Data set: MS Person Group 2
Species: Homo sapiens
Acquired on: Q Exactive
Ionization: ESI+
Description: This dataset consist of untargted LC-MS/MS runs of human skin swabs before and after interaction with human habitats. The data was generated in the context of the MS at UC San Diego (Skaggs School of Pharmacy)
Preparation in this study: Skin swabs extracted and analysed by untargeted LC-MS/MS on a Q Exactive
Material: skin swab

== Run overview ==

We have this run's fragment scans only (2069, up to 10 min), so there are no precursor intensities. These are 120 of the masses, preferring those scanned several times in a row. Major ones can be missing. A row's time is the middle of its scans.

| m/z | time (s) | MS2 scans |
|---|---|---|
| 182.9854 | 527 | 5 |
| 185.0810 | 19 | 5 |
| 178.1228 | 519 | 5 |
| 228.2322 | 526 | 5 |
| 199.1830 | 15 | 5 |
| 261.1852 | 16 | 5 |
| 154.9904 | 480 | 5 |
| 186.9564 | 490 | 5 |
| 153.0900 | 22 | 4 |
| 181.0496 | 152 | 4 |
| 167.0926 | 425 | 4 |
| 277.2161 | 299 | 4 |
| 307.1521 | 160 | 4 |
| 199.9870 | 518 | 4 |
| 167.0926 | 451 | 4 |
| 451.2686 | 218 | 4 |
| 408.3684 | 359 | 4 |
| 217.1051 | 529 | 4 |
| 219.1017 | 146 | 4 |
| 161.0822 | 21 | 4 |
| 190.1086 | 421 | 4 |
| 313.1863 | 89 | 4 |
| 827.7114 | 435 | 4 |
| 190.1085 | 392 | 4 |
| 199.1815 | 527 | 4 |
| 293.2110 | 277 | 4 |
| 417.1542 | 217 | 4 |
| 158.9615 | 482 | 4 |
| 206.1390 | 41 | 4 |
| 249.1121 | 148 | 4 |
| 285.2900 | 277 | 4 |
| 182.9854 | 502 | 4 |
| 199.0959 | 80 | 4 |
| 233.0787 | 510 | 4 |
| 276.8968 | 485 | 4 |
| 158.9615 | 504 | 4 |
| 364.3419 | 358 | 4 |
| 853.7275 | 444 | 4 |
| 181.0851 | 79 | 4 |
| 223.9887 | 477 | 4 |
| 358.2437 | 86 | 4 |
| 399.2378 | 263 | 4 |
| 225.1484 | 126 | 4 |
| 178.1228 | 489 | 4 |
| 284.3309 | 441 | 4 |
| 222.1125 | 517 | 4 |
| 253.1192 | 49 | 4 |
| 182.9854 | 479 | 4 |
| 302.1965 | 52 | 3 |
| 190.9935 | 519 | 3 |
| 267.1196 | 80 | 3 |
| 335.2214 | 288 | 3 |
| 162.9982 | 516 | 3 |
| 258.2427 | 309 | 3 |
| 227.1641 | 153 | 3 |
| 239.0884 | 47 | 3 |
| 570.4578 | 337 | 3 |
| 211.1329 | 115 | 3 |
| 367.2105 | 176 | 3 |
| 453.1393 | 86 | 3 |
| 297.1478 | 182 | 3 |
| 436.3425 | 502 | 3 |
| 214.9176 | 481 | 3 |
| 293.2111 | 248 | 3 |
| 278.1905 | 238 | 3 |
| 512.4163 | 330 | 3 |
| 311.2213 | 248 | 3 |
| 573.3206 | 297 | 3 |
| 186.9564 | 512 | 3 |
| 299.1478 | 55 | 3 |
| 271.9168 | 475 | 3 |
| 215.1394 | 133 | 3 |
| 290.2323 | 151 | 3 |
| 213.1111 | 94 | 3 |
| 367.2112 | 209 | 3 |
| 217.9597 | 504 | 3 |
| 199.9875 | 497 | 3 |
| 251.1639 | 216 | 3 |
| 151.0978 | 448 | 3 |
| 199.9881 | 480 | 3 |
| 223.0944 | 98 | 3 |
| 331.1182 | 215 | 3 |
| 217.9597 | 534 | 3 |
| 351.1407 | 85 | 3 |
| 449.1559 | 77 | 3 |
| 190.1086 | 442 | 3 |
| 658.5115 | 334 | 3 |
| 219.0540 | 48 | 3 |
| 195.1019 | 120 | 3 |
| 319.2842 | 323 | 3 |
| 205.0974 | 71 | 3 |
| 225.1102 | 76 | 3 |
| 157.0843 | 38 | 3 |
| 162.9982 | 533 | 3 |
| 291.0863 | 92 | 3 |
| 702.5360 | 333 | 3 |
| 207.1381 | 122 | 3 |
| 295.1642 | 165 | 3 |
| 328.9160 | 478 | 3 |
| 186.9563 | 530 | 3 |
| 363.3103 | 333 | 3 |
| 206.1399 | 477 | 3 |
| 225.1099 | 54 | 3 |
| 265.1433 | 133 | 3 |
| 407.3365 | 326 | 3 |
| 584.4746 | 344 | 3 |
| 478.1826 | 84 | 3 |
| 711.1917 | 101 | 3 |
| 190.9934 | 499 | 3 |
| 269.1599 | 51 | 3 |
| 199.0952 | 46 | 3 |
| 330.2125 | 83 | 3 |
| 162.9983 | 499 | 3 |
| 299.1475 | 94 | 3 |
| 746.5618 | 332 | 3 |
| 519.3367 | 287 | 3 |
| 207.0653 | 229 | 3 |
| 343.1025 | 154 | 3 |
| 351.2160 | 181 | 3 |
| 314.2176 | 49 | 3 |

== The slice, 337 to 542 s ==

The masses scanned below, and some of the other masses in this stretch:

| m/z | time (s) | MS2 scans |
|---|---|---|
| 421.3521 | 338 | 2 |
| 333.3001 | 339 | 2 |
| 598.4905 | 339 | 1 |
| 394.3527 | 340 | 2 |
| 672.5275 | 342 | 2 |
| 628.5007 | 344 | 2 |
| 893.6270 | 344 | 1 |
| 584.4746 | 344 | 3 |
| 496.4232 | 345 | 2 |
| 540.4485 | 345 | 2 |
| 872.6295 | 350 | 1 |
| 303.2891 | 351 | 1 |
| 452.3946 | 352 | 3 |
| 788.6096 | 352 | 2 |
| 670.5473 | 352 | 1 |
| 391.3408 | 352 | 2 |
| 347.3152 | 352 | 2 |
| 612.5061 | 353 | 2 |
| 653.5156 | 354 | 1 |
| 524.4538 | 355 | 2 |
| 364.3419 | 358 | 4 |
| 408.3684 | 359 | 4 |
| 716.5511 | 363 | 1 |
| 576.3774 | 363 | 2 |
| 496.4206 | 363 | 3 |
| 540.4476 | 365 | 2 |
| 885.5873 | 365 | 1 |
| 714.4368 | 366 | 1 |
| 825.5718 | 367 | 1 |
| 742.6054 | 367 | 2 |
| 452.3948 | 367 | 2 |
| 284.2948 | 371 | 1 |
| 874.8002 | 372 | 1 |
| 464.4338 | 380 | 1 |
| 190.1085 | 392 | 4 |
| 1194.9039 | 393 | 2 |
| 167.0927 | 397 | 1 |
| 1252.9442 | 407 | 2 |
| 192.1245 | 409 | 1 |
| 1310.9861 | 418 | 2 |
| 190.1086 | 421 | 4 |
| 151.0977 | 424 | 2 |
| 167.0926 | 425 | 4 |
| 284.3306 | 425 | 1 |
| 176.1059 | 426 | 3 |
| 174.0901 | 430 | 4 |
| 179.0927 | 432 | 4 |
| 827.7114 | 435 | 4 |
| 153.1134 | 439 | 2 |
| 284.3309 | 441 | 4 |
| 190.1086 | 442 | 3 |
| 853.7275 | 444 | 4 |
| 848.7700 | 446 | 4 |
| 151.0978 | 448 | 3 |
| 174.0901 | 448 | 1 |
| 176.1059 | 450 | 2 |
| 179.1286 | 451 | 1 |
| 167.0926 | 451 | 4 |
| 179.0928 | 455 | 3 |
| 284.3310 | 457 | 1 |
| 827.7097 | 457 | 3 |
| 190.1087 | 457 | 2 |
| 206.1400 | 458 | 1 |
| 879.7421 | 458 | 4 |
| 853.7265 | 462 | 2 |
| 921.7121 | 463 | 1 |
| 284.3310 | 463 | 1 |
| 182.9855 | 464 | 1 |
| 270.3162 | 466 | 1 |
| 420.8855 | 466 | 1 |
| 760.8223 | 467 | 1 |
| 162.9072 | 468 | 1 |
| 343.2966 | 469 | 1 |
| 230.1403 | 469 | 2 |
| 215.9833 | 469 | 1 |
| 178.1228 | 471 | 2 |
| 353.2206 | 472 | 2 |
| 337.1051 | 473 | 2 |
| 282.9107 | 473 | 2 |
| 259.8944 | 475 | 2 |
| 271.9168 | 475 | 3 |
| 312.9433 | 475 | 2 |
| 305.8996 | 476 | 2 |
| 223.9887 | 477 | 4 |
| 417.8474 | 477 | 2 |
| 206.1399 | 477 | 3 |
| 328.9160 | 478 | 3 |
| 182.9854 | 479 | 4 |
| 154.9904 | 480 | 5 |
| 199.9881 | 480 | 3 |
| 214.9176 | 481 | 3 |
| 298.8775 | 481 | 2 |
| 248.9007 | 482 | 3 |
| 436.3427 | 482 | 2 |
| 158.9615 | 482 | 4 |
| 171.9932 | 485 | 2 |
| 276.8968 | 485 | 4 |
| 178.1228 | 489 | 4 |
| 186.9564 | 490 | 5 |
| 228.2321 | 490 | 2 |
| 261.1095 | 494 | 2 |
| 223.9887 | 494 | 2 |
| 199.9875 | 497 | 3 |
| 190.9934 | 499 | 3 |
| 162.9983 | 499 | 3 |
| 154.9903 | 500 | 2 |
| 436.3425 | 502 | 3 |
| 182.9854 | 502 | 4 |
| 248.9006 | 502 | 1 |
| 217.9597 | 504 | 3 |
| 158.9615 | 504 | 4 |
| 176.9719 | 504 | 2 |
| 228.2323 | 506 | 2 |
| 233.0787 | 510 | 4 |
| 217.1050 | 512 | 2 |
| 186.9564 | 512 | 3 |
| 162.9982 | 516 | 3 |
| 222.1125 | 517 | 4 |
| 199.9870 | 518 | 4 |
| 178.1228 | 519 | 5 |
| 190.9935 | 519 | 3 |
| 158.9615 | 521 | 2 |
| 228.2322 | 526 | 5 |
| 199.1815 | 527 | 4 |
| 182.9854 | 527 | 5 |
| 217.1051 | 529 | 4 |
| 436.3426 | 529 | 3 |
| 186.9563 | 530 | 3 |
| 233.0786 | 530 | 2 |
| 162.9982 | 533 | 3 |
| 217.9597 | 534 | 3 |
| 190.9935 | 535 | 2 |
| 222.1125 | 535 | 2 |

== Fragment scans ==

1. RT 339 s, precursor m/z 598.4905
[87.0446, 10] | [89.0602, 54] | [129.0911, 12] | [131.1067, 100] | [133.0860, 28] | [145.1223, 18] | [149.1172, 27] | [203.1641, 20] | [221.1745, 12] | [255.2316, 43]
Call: Ion formula probably C31H68NO9+. A better scan would help confirm this. Confidence 0.71.
Peak assignments: 87.0446 C4H7O2+ | 129.0911 C7H13O2+ | 131.1067 C7H15O2+ | 145.1223 C8H17O2+ | 149.1172 C7H17O3+ | 203.1641 C11H23O3+ | 221.1745 C11H25O4+ | 255.2316 C16H31O2+
Possible structures for C31H64O9 [M+NH4]+ (probability): 24% CCCCCCCCCCCCCCCOCCOCCOCCOCCOCCOCCOCCOCCO | 3% CCCCCCCCCCCCOCCOCCOCCOCCOCCOCCOCCOCCOC(C)C | 73% other

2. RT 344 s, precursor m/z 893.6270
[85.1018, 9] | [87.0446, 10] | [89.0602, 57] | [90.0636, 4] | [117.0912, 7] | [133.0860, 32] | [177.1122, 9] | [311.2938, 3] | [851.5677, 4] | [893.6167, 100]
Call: Low-mass fragments fit 133.0860 C6H13O3+, 117.0912 C6H13O2+, 89.0602 C4H9O2+, 87.0446 C4H7O2+, 85.1018 C6H13+.

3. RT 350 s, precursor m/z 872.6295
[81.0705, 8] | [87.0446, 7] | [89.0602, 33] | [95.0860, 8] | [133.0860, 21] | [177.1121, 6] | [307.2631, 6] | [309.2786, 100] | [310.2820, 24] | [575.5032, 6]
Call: Likely formula C44H86O15 ([M+NH4]+, ion C44H90NO15+). Confidence 0.89.
Peak assignments: 81.0705 C6H9+ | 87.0446 C4H7O2+ | 89.0602 C4H9O2+ | 95.0860 C7H11+ | 133.0860 C6H13O3+ | 177.1121 C8H17O4+ | 307.2631 C20H35O2+ | 309.2786 C20H37O2+
Possible structures for C44H86O15 [M+NH4]+ (probability): 20% CCCCCCCCC=CCCCCCCCC(=O)OCCOCCOCCOCCOCCOCCOCCOCCOCCOCCOCCOCCOCCO (in silico) | 80% other

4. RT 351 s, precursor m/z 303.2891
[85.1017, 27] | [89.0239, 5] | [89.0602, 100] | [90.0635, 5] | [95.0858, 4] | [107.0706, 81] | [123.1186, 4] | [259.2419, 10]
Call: Tentatively 2-(2-tetradecoxyethoxy)ethanol, CCCCCCCCCCCCCCOCCOCCO or a related isomer (C18H38O3, [M+H]+). Confidence 0.50.
Peak assignments: 85.1017 C6H13+ | 95.0858 C7H11+ | 107.0706 C4H11O3+

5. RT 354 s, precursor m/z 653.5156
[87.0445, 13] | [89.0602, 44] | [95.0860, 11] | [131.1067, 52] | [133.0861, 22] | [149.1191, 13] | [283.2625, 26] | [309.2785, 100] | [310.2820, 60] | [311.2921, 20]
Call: Low-mass fragments fit 133.0861 C6H13O3+, 131.1067 C7H15O2+, 95.0860 C7H11+, 89.0602 C4H9O2+, 87.0445 C4H7O2+.

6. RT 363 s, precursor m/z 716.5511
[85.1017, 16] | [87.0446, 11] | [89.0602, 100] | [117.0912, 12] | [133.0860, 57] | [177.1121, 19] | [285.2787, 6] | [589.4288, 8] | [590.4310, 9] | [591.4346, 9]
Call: Tentatively CCCCCCCCCCCCCCOCCOCCOCCOCCOCCOCCOCCOCCOCCOCCOCCO or a related isomer (C36H74O12, [M+NH4]+). Confidence 0.68. Class: Organooxygen compounds.
Peak assignments: 85.1017 C6H13+ | 87.0446 C4H7O2+ | 89.0602 C4H9O2+ | 117.0912 C6H13O2+ | 133.0860 C6H13O3+ | 177.1121 C8H17O4+ | 285.2787 C18H37O2+

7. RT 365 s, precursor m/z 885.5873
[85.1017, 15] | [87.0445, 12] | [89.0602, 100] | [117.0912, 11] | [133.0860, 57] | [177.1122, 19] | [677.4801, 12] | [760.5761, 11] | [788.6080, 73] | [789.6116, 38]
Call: Low-mass fragments fit 133.0860 C6H13O3+, 117.0912 C6H13O2+, 89.0602 C4H9O2+, 87.0445 C4H7O2+, 85.1017 C6H13+.

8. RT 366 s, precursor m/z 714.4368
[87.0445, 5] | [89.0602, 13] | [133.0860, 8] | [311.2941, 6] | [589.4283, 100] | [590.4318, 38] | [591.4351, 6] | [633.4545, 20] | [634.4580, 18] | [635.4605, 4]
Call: Low-mass fragments fit 133.0860 C6H13O3+, 89.0602 C4H9O2+.

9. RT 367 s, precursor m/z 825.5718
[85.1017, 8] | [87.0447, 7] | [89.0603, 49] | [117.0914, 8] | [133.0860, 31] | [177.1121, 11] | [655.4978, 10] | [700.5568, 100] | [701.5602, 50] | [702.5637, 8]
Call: Low-mass fragments fit 133.0860 C6H13O3+, 117.0914 C6H13O2+, 89.0603 C4H9O2+, 87.0447 C4H7O2+, 85.1017 C6H13+.

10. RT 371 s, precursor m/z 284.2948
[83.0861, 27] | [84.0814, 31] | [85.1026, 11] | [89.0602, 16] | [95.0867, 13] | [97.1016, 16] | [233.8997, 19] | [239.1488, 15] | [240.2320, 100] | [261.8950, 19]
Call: Tentative formulas, best first: C18H38NO+ 0.44. Low-mass fragments fit 97.1016 C7H13+, 84.0814 C5H10N+, 83.0861 C6H11+.

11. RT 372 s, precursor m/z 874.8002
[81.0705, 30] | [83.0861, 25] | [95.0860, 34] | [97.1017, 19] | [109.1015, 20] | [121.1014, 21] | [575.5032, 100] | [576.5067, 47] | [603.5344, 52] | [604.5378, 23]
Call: Low-mass fragments fit 121.1014 C9H13+, 109.1015 C8H13+, 97.1017 C7H13+, 95.0860 C7H11+, 83.0861 C6H11+, 81.0705 C6H9+.

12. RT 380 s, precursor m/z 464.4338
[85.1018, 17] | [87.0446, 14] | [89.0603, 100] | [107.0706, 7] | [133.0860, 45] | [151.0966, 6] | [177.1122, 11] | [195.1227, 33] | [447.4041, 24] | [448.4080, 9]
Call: Low-mass fragments fit 151.0966 C6H15O4+, 133.0860 C6H13O3+, 107.0706 C4H11O3+, 89.0603 C4H9O2+, 87.0446 C4H7O2+, 85.1018 C6H13+.

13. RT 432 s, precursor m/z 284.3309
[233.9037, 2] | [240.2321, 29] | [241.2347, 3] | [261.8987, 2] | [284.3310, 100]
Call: Ion formula probably C19H42N+. A better scan would help confirm this.

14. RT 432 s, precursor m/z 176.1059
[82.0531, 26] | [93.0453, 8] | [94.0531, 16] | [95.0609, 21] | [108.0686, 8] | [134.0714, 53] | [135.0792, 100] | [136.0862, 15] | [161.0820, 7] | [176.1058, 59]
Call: Low-mass fragments fit 134.0714 C7H8N3+.

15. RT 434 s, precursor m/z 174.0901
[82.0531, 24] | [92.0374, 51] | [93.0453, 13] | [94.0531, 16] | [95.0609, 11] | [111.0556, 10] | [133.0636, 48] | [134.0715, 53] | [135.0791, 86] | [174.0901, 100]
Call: Low-mass fragments fit 134.0715 C7H8N3+.

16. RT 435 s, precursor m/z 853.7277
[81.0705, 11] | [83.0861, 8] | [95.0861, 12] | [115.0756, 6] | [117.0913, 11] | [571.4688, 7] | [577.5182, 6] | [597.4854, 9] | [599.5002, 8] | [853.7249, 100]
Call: Ion formula probably C53H98NaO6+.
Peak assignments: 81.0705 C6H9+ | 83.0861 C6H11+ | 95.0861 C7H11+ | 115.0756 C6H11O2+ | 117.0913 C6H13O2+ | 571.4688 C35H64NaO4+ | 597.4854 C37H66NaO4+ | 599.5002 C37H68NaO4+ | 853.7249 C53H98NaO6+ (precursor)

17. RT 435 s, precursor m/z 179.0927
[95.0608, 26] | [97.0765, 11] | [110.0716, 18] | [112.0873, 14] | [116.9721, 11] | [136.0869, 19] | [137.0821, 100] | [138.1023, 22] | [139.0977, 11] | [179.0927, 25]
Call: Likely formula C8H10N4O ([M+H]+, ion C8H11N4O+). Confidence 0.83.
Peak assignments: 95.0608 C5H7N2+ | 97.0765 C5H9N2+ | 110.0716 C5H8N3+ | 112.0873 C5H10N3+ | 136.0869 C7H10N3+ | 137.0821 C6H9N4+ | 179.0927 C8H11N4O+ (precursor)

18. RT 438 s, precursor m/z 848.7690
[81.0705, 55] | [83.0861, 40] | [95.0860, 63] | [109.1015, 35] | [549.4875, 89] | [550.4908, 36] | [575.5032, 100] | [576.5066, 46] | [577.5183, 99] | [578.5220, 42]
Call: [M+NH4]+ of TG 50:2, C53H98O6 (rule-based lipid annotation).
Peak assignments: 81.0705 C6H9+ | 83.0861 C6H11+ | 95.0860 C7H11+ | 109.1015 C8H13+ | 549.4875 C35H65O4+ | 575.5032 C37H67O4+ | 577.5183 C37H69O4+

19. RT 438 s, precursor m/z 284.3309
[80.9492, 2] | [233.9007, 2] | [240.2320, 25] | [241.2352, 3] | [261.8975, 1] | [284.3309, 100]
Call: Ion formula probably C19H42N+. A better scan would help confirm this.

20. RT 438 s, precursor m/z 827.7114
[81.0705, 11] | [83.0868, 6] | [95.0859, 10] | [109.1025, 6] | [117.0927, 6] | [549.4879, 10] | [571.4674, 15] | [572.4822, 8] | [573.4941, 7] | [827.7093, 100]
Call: The ion is C51H96NaO6+. A better scan would help confirm this.

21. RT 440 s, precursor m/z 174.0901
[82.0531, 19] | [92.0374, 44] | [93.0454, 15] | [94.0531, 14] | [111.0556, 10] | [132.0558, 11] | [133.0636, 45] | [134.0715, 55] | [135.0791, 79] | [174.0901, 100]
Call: Low-mass fragments fit 134.0715 C7H8N3+, 132.0558 C7H6N3+.

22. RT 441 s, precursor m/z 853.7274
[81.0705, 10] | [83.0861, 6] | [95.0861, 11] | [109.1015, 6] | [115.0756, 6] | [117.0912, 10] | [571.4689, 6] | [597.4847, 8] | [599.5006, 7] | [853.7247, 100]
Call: Ion formula probably C53H98NaO6+.
Peak assignments: 81.0705 C6H9+ | 83.0861 C6H11+ | 95.0861 C7H11+ | 109.1015 C8H13+ | 115.0756 C6H11O2+ | 117.0912 C6H13O2+ | 571.4689 C35H64NaO4+ | 597.4847 C37H66NaO4+ | 599.5006 C37H68NaO4+ | 853.7247 C53H98NaO6+ (precursor)

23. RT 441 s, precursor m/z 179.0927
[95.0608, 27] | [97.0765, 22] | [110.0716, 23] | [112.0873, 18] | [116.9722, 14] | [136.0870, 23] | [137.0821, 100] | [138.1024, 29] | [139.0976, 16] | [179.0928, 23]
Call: Likely formula C8H10N4O ([M+H]+, ion C8H11N4O+). Confidence 0.82.
Peak assignments: 95.0608 C5H7N2+ | 97.0765 C5H9N2+ | 110.0716 C5H8N3+ | 112.0873 C5H10N3+ | 136.0870 C7H10N3+ | 137.0821 C6H9N4+ | 179.0928 C8H11N4O+ (precursor)

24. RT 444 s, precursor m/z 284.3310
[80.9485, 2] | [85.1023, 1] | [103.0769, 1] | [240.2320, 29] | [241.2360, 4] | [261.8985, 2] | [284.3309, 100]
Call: Ion formula probably C19H42N+. A better scan would help confirm this.

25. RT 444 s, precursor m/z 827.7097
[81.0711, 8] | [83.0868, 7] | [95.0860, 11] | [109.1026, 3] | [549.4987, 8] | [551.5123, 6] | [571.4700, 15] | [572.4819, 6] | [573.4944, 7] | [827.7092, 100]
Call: The ion is C51H96NaO6+. A better scan would help confirm this.

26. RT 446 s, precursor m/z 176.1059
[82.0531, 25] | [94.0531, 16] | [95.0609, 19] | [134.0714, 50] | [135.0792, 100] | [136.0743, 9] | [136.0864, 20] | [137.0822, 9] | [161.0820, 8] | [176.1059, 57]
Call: Low-mass fragments fit 161.0820 C8H9N4+, 137.0822 C6H9N4+, 136.0864 C7H10N3+, 134.0714 C7H8N3+.

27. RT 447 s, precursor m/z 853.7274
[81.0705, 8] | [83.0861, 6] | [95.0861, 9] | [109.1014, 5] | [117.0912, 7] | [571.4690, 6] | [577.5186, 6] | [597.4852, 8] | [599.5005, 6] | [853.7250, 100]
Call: Ion formula probably C53H98NaO6+.
Peak assignments: 81.0705 C6H9+ | 83.0861 C6H11+ | 95.0861 C7H11+ | 109.1014 C8H13+ | 117.0912 C6H13O2+ | 571.4690 C35H64NaO4+ | 597.4852 C37H66NaO4+ | 599.5005 C37H68NaO4+ | 853.7250 C53H98NaO6+ (precursor)

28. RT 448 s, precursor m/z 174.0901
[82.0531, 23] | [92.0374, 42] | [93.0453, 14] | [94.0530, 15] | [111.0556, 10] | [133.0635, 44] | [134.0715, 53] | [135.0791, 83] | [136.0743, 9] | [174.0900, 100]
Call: Low-mass fragments fit 134.0715 C7H8N3+.

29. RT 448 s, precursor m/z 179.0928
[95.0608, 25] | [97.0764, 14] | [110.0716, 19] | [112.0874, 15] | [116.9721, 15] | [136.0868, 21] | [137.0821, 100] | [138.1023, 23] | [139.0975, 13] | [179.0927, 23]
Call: Likely formula C8H10N4O ([M+H]+, ion C8H11N4O+). Confidence 0.83.
Peak assignments: 95.0608 C5H7N2+ | 97.0764 C5H9N2+ | 110.0716 C5H8N3+ | 112.0874 C5H10N3+ | 136.0868 C7H10N3+ | 137.0821 C6H9N4+ | 179.0927 C8H11N4O+ (precursor)

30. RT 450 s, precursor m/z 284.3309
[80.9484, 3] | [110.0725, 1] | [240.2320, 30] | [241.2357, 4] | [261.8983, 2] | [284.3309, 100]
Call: Ion formula probably C19H42N+. A better scan would help confirm this.

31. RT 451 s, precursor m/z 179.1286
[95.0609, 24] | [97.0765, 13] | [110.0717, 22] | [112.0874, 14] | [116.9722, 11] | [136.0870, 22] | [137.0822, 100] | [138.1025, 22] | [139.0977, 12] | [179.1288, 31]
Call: Ion formula probably C9H15N4+. A better scan would help confirm this. Confidence 0.75.
Peak assignments: 95.0609 C5H7N2+ | 97.0765 C5H9N2+ | 110.0717 C5H8N3+ | 112.0874 C5H10N3+ | 136.0870 C7H10N3+ | 137.0822 C6H9N4+ | 138.1025 C7H12N3+ | 139.0977 C6H11N4+ | 179.1288 C9H15N4+ (precursor)

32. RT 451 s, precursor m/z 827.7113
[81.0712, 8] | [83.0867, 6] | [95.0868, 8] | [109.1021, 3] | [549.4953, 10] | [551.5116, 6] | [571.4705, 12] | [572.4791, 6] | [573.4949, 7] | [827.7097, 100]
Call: The ion is C51H96NaO6+. This ion alone may not settle the call.

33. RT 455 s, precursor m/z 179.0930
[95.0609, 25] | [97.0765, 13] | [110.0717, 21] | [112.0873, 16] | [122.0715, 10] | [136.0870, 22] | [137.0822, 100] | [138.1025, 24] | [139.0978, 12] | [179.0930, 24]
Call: Likely formula C8H10N4O ([M+H]+, ion C8H11N4O+). Confidence 0.83.
Peak assignments: 95.0609 C5H7N2+ | 97.0765 C5H9N2+ | 110.0717 C5H8N3+ | 112.0873 C5H10N3+ | 122.0715 C6H8N3+ | 136.0870 C7H10N3+ | 137.0822 C6H9N4+ | 179.0930 C8H11N4O+ (precursor)

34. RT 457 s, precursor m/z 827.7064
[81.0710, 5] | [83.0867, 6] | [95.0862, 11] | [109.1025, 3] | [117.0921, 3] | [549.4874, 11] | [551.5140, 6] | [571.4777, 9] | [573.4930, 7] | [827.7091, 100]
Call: Ion formula probably C51H96NaO6+. A better scan would help confirm this.

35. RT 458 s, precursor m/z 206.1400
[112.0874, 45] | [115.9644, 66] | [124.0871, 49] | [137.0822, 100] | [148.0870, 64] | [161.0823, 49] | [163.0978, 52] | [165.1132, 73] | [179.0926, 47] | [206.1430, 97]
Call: Neutral losses: C2H7N to 161.0823. Low-mass fragments fit 163.0978 C8H11N4+, 161.0823 C8H9N4+, 148.0870 C8H10N3+, 137.0822 C6H9N4+, 124.0871 C6H10N3+, 112.0874 C5H10N3+.

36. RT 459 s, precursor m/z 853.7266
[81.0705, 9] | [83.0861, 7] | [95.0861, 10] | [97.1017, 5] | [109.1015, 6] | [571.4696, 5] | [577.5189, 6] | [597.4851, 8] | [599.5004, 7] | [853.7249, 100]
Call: Ion formula probably C53H98NaO6+.
Peak assignments: 81.0705 C6H9+ | 83.0861 C6H11+ | 95.0861 C7H11+ | 97.1017 C7H13+ | 109.1015 C8H13+ | 571.4696 C35H64NaO4+ | 597.4851 C37H66NaO4+ | 599.5004 C37H68NaO4+ | 853.7249 C53H98NaO6+ (precursor)

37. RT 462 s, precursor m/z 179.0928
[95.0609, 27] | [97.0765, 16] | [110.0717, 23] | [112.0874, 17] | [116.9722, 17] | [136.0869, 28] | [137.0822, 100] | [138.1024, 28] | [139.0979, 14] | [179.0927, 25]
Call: Likely formula C8H10N4O ([M+H]+, ion C8H11N4O+). Confidence 0.83.
Peak assignments: 95.0609 C5H7N2+ | 97.0765 C5H9N2+ | 110.0717 C5H8N3+ | 112.0874 C5H10N3+ | 136.0869 C7H10N3+ | 137.0822 C6H9N4+ | 179.0927 C8H11N4O+ (precursor)

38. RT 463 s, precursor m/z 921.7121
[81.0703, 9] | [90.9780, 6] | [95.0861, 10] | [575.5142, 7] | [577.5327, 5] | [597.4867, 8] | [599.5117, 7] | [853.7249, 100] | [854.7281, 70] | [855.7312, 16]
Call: Low-mass fragments fit 95.0861 C7H11+, 81.0703 C6H9+.

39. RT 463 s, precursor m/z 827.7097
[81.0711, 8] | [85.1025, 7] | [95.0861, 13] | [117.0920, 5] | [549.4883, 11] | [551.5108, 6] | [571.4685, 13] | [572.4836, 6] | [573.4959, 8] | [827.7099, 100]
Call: Likely formula C51H96O6 ([M+Na]+, ion C51H96NaO6+). Confidence 0.89. Class: Glycerolipids. A better scan would help confirm this.
Peak assignments: 95.0861 C7H11+ | 117.0920 C6H13O2+ | 549.4883 C35H65O4+ | 571.4685 C35H64NaO4+ | 827.7099 C51H96NaO6+ (precursor)

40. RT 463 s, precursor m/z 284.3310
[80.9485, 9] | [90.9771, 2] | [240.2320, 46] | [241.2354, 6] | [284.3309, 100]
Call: Ion formula probably C19H42N+. A better scan would help confirm this.

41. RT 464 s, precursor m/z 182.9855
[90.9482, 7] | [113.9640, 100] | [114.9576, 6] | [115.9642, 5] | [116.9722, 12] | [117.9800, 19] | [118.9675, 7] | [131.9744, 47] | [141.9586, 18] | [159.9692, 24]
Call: Likely inorganic or metal-containing ion. Confidence 0.80.

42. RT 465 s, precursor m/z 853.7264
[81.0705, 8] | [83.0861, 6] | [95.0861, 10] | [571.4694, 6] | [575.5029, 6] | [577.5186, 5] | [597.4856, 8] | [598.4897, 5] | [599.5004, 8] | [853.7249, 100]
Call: Ion formula probably C53H98NaO6+.
Peak assignments: 81.0705 C6H9+ | 83.0861 C6H11+ | 95.0861 C7H11+ | 571.4694 C35H64NaO4+ | 597.4856 C37H66NaO4+ | 599.5004 C37H68NaO4+ | 853.7249 C53H98NaO6+ (precursor)

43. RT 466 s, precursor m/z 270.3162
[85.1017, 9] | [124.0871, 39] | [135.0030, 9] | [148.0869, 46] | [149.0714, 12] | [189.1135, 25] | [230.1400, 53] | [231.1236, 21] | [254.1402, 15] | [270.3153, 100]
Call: Ion formula probably C18H40N+. Much of the strong signal is not assigned to this ion.

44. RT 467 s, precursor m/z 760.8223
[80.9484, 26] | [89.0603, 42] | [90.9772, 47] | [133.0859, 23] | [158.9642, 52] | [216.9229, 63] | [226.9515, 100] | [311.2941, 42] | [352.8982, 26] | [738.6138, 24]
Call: Low-mass fragments fit 133.0859 C6H13O3+, 89.0603 C4H9O2+.

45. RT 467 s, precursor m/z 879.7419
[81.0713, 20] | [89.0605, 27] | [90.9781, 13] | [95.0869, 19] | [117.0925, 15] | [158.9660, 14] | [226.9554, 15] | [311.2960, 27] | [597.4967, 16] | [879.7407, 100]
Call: The ion is C55H100NaO6+. A better scan would help confirm this.

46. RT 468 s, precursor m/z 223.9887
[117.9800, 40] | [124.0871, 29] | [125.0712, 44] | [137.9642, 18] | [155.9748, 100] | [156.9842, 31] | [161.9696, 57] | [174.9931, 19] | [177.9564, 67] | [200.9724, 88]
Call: Likely inorganic or metal-containing ion. Confidence 0.80.

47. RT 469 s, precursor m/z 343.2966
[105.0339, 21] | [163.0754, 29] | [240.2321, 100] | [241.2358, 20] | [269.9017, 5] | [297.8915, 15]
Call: Tentative formulas, best first: C19H39N2O3+ 0.16.

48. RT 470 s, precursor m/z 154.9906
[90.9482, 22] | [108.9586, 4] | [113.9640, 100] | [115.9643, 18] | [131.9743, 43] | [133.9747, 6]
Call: Likely inorganic or metal-containing ion. Confidence 0.80.

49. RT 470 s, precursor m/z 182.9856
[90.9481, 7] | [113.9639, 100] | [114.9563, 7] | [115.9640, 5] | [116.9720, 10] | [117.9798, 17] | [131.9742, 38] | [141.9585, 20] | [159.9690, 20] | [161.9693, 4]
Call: Likely inorganic or metal-containing ion. Confidence 0.80.

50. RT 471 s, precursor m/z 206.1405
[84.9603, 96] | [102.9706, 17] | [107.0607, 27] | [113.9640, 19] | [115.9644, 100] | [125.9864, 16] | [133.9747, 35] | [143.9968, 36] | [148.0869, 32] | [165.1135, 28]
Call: Ion formula probably C10H16N5+. A better scan would help confirm this. Much of the strong signal is not assigned to this ion.

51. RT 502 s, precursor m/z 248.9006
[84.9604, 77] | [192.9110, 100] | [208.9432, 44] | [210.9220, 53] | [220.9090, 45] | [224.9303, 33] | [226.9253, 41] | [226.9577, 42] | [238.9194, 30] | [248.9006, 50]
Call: Likely inorganic or metal-containing ion. Confidence 0.80.

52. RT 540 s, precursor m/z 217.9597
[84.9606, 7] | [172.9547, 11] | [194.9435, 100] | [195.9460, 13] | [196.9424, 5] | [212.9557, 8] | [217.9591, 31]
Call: Likely inorganic or metal-containing ion. Confidence 0.80.

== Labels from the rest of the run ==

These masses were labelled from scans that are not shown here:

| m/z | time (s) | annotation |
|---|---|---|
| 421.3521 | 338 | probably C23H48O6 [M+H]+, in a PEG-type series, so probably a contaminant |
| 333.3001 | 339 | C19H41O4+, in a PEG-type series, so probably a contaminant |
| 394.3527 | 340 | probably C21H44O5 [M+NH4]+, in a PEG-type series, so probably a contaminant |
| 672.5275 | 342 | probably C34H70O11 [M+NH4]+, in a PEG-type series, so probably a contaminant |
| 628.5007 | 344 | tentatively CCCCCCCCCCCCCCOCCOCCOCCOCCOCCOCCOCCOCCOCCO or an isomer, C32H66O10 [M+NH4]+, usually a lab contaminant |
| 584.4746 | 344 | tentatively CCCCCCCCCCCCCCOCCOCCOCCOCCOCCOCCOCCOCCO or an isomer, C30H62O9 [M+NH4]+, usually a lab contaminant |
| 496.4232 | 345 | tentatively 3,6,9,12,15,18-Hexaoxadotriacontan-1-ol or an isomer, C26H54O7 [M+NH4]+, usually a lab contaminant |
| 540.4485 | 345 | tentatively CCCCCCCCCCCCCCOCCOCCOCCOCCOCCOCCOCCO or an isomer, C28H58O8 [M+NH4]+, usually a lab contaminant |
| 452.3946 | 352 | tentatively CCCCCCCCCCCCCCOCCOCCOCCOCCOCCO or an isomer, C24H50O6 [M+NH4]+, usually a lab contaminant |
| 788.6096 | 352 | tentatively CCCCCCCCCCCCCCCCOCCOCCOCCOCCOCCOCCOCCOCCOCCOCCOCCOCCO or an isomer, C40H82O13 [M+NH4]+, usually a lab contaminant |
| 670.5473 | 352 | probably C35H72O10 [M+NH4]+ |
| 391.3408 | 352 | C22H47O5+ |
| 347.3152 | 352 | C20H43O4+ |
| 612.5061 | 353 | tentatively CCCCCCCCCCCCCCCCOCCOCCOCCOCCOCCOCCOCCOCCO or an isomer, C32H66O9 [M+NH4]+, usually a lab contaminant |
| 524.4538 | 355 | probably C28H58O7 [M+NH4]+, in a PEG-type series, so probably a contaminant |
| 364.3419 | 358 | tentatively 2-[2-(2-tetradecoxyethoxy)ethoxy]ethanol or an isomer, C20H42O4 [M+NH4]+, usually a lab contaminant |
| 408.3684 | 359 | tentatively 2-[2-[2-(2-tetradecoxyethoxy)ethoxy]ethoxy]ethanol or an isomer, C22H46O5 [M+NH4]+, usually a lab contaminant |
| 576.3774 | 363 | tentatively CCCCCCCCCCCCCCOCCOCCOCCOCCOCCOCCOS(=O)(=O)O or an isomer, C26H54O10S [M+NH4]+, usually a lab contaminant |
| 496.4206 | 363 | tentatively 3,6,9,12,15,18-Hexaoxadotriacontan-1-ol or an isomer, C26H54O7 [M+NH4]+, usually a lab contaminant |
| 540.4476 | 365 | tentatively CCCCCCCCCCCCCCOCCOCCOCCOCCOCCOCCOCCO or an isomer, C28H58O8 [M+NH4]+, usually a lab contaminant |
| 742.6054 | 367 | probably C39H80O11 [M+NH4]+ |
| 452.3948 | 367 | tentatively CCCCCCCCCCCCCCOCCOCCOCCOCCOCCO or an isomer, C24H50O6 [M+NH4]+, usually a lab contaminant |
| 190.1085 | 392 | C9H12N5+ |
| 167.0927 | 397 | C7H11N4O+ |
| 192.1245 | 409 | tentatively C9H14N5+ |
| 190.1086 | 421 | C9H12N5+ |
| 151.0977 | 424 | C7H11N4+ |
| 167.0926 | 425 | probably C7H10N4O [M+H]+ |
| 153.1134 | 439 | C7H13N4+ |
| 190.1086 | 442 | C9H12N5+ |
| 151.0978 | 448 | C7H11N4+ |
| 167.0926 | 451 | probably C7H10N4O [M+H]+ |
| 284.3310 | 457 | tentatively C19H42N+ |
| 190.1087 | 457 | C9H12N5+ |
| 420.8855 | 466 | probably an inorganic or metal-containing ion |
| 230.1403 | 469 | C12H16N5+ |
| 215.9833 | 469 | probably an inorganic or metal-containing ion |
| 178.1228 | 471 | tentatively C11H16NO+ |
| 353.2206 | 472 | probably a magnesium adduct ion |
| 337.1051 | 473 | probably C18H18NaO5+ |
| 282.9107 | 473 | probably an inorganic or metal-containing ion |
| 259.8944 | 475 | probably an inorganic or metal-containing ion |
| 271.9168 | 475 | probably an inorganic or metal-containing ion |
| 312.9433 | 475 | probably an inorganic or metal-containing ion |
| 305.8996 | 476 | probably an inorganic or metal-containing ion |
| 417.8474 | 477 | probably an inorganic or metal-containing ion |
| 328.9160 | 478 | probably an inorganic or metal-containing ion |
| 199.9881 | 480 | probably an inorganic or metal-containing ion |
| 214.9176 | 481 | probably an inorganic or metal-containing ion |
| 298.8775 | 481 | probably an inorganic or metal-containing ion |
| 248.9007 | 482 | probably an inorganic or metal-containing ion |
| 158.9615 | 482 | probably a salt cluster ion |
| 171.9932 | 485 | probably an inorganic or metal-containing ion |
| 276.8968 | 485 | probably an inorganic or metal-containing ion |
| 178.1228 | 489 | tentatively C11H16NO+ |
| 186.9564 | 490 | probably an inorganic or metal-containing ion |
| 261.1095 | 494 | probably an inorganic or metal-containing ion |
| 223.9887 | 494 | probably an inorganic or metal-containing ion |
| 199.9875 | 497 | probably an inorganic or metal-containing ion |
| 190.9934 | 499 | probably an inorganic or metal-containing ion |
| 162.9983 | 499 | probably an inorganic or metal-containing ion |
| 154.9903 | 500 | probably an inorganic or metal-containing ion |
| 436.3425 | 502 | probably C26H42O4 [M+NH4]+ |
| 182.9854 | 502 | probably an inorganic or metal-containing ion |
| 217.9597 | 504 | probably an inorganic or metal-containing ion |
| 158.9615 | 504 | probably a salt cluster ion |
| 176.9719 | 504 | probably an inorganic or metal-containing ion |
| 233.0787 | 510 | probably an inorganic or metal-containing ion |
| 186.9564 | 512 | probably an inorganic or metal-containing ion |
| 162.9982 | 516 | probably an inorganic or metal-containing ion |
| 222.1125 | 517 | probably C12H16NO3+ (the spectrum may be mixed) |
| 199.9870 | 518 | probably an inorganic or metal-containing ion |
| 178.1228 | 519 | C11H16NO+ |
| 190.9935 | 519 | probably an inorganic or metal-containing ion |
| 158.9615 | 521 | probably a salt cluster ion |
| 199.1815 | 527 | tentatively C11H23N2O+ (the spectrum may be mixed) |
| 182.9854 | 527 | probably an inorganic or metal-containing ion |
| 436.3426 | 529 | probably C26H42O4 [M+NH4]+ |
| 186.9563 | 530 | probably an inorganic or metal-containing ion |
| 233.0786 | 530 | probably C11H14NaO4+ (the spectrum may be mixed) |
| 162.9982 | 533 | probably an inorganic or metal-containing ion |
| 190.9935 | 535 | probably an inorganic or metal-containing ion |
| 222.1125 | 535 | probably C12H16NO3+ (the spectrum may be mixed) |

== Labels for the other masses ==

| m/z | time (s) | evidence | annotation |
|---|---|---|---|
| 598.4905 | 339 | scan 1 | tentatively C31H68NO9+ |
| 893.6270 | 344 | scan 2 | unlabelled |
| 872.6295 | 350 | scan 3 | probably C44H86O15 [M+NH4]+ |
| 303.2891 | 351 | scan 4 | tentatively 2-(2-tetradecoxyethoxy)ethanol or an isomer, C18H38O3 [M+H]+, usually a lab contaminant |
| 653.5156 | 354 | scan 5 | unlabelled |
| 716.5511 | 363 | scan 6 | tentatively CCCCCCCCCCCCCCOCCOCCOCCOCCOCCOCCOCCOCCOCCOCCOCCO or an isomer, C36H74O12 [M+NH4]+, usually a lab contaminant |
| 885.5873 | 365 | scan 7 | unlabelled |
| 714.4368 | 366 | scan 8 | unlabelled |
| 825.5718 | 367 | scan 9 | unlabelled |
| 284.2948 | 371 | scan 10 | unlabelled |
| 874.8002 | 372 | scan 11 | unlabelled |
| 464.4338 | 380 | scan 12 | unlabelled |
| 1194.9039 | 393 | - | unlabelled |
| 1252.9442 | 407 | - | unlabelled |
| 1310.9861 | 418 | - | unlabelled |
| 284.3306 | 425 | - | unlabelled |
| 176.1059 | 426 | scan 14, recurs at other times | unlabelled (perhaps background, or a peak's tail) |
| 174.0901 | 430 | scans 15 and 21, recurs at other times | unlabelled (perhaps background, or a peak's tail) |
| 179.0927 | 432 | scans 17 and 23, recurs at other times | probably C8H10N4O [M+H]+ (perhaps background, or a peak's tail) |
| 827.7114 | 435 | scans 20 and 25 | probably C51H96NaO6+ |
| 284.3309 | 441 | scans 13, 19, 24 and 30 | tentatively C19H42N+ |
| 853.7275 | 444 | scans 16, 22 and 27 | tentatively C53H98NaO6+ |
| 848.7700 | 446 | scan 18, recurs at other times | TG 50:2, C53H98O6 [M+NH4]+ (perhaps background, or a peak's tail) |
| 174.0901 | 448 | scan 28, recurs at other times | unlabelled (perhaps background, or a peak's tail) |
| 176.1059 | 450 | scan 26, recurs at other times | unlabelled (perhaps background, or a peak's tail) |
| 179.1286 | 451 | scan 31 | tentatively C9H15N4+ |
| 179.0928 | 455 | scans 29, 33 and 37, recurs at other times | probably C8H10N4O [M+H]+ (perhaps background, or a peak's tail) |
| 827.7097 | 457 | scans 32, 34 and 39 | probably C51H96O6 [M+Na]+ |
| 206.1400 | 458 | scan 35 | unlabelled |
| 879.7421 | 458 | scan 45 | probably C55H100NaO6+ |
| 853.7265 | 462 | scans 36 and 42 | tentatively C53H98NaO6+ |
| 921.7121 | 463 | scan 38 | unlabelled |
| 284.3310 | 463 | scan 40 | tentatively C19H42N+ |
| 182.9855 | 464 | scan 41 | probably an inorganic or metal-containing ion |
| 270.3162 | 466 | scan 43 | tentatively C18H40N+ (the spectrum may be mixed) |
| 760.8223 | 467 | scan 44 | unlabelled |
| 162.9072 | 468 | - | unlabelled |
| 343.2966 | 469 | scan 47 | unlabelled |
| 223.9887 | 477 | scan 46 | probably an inorganic or metal-containing ion |
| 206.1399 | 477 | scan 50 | tentatively C10H16N5+ (the spectrum may be mixed) |
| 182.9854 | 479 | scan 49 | probably an inorganic or metal-containing ion |
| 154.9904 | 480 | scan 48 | probably an inorganic or metal-containing ion |
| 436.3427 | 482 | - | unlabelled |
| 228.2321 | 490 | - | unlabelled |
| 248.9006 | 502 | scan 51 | probably an inorganic or metal-containing ion |
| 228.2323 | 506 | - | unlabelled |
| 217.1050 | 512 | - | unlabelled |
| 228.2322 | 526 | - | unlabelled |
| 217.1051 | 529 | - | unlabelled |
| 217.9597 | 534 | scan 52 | probably an inorganic or metal-containing ion |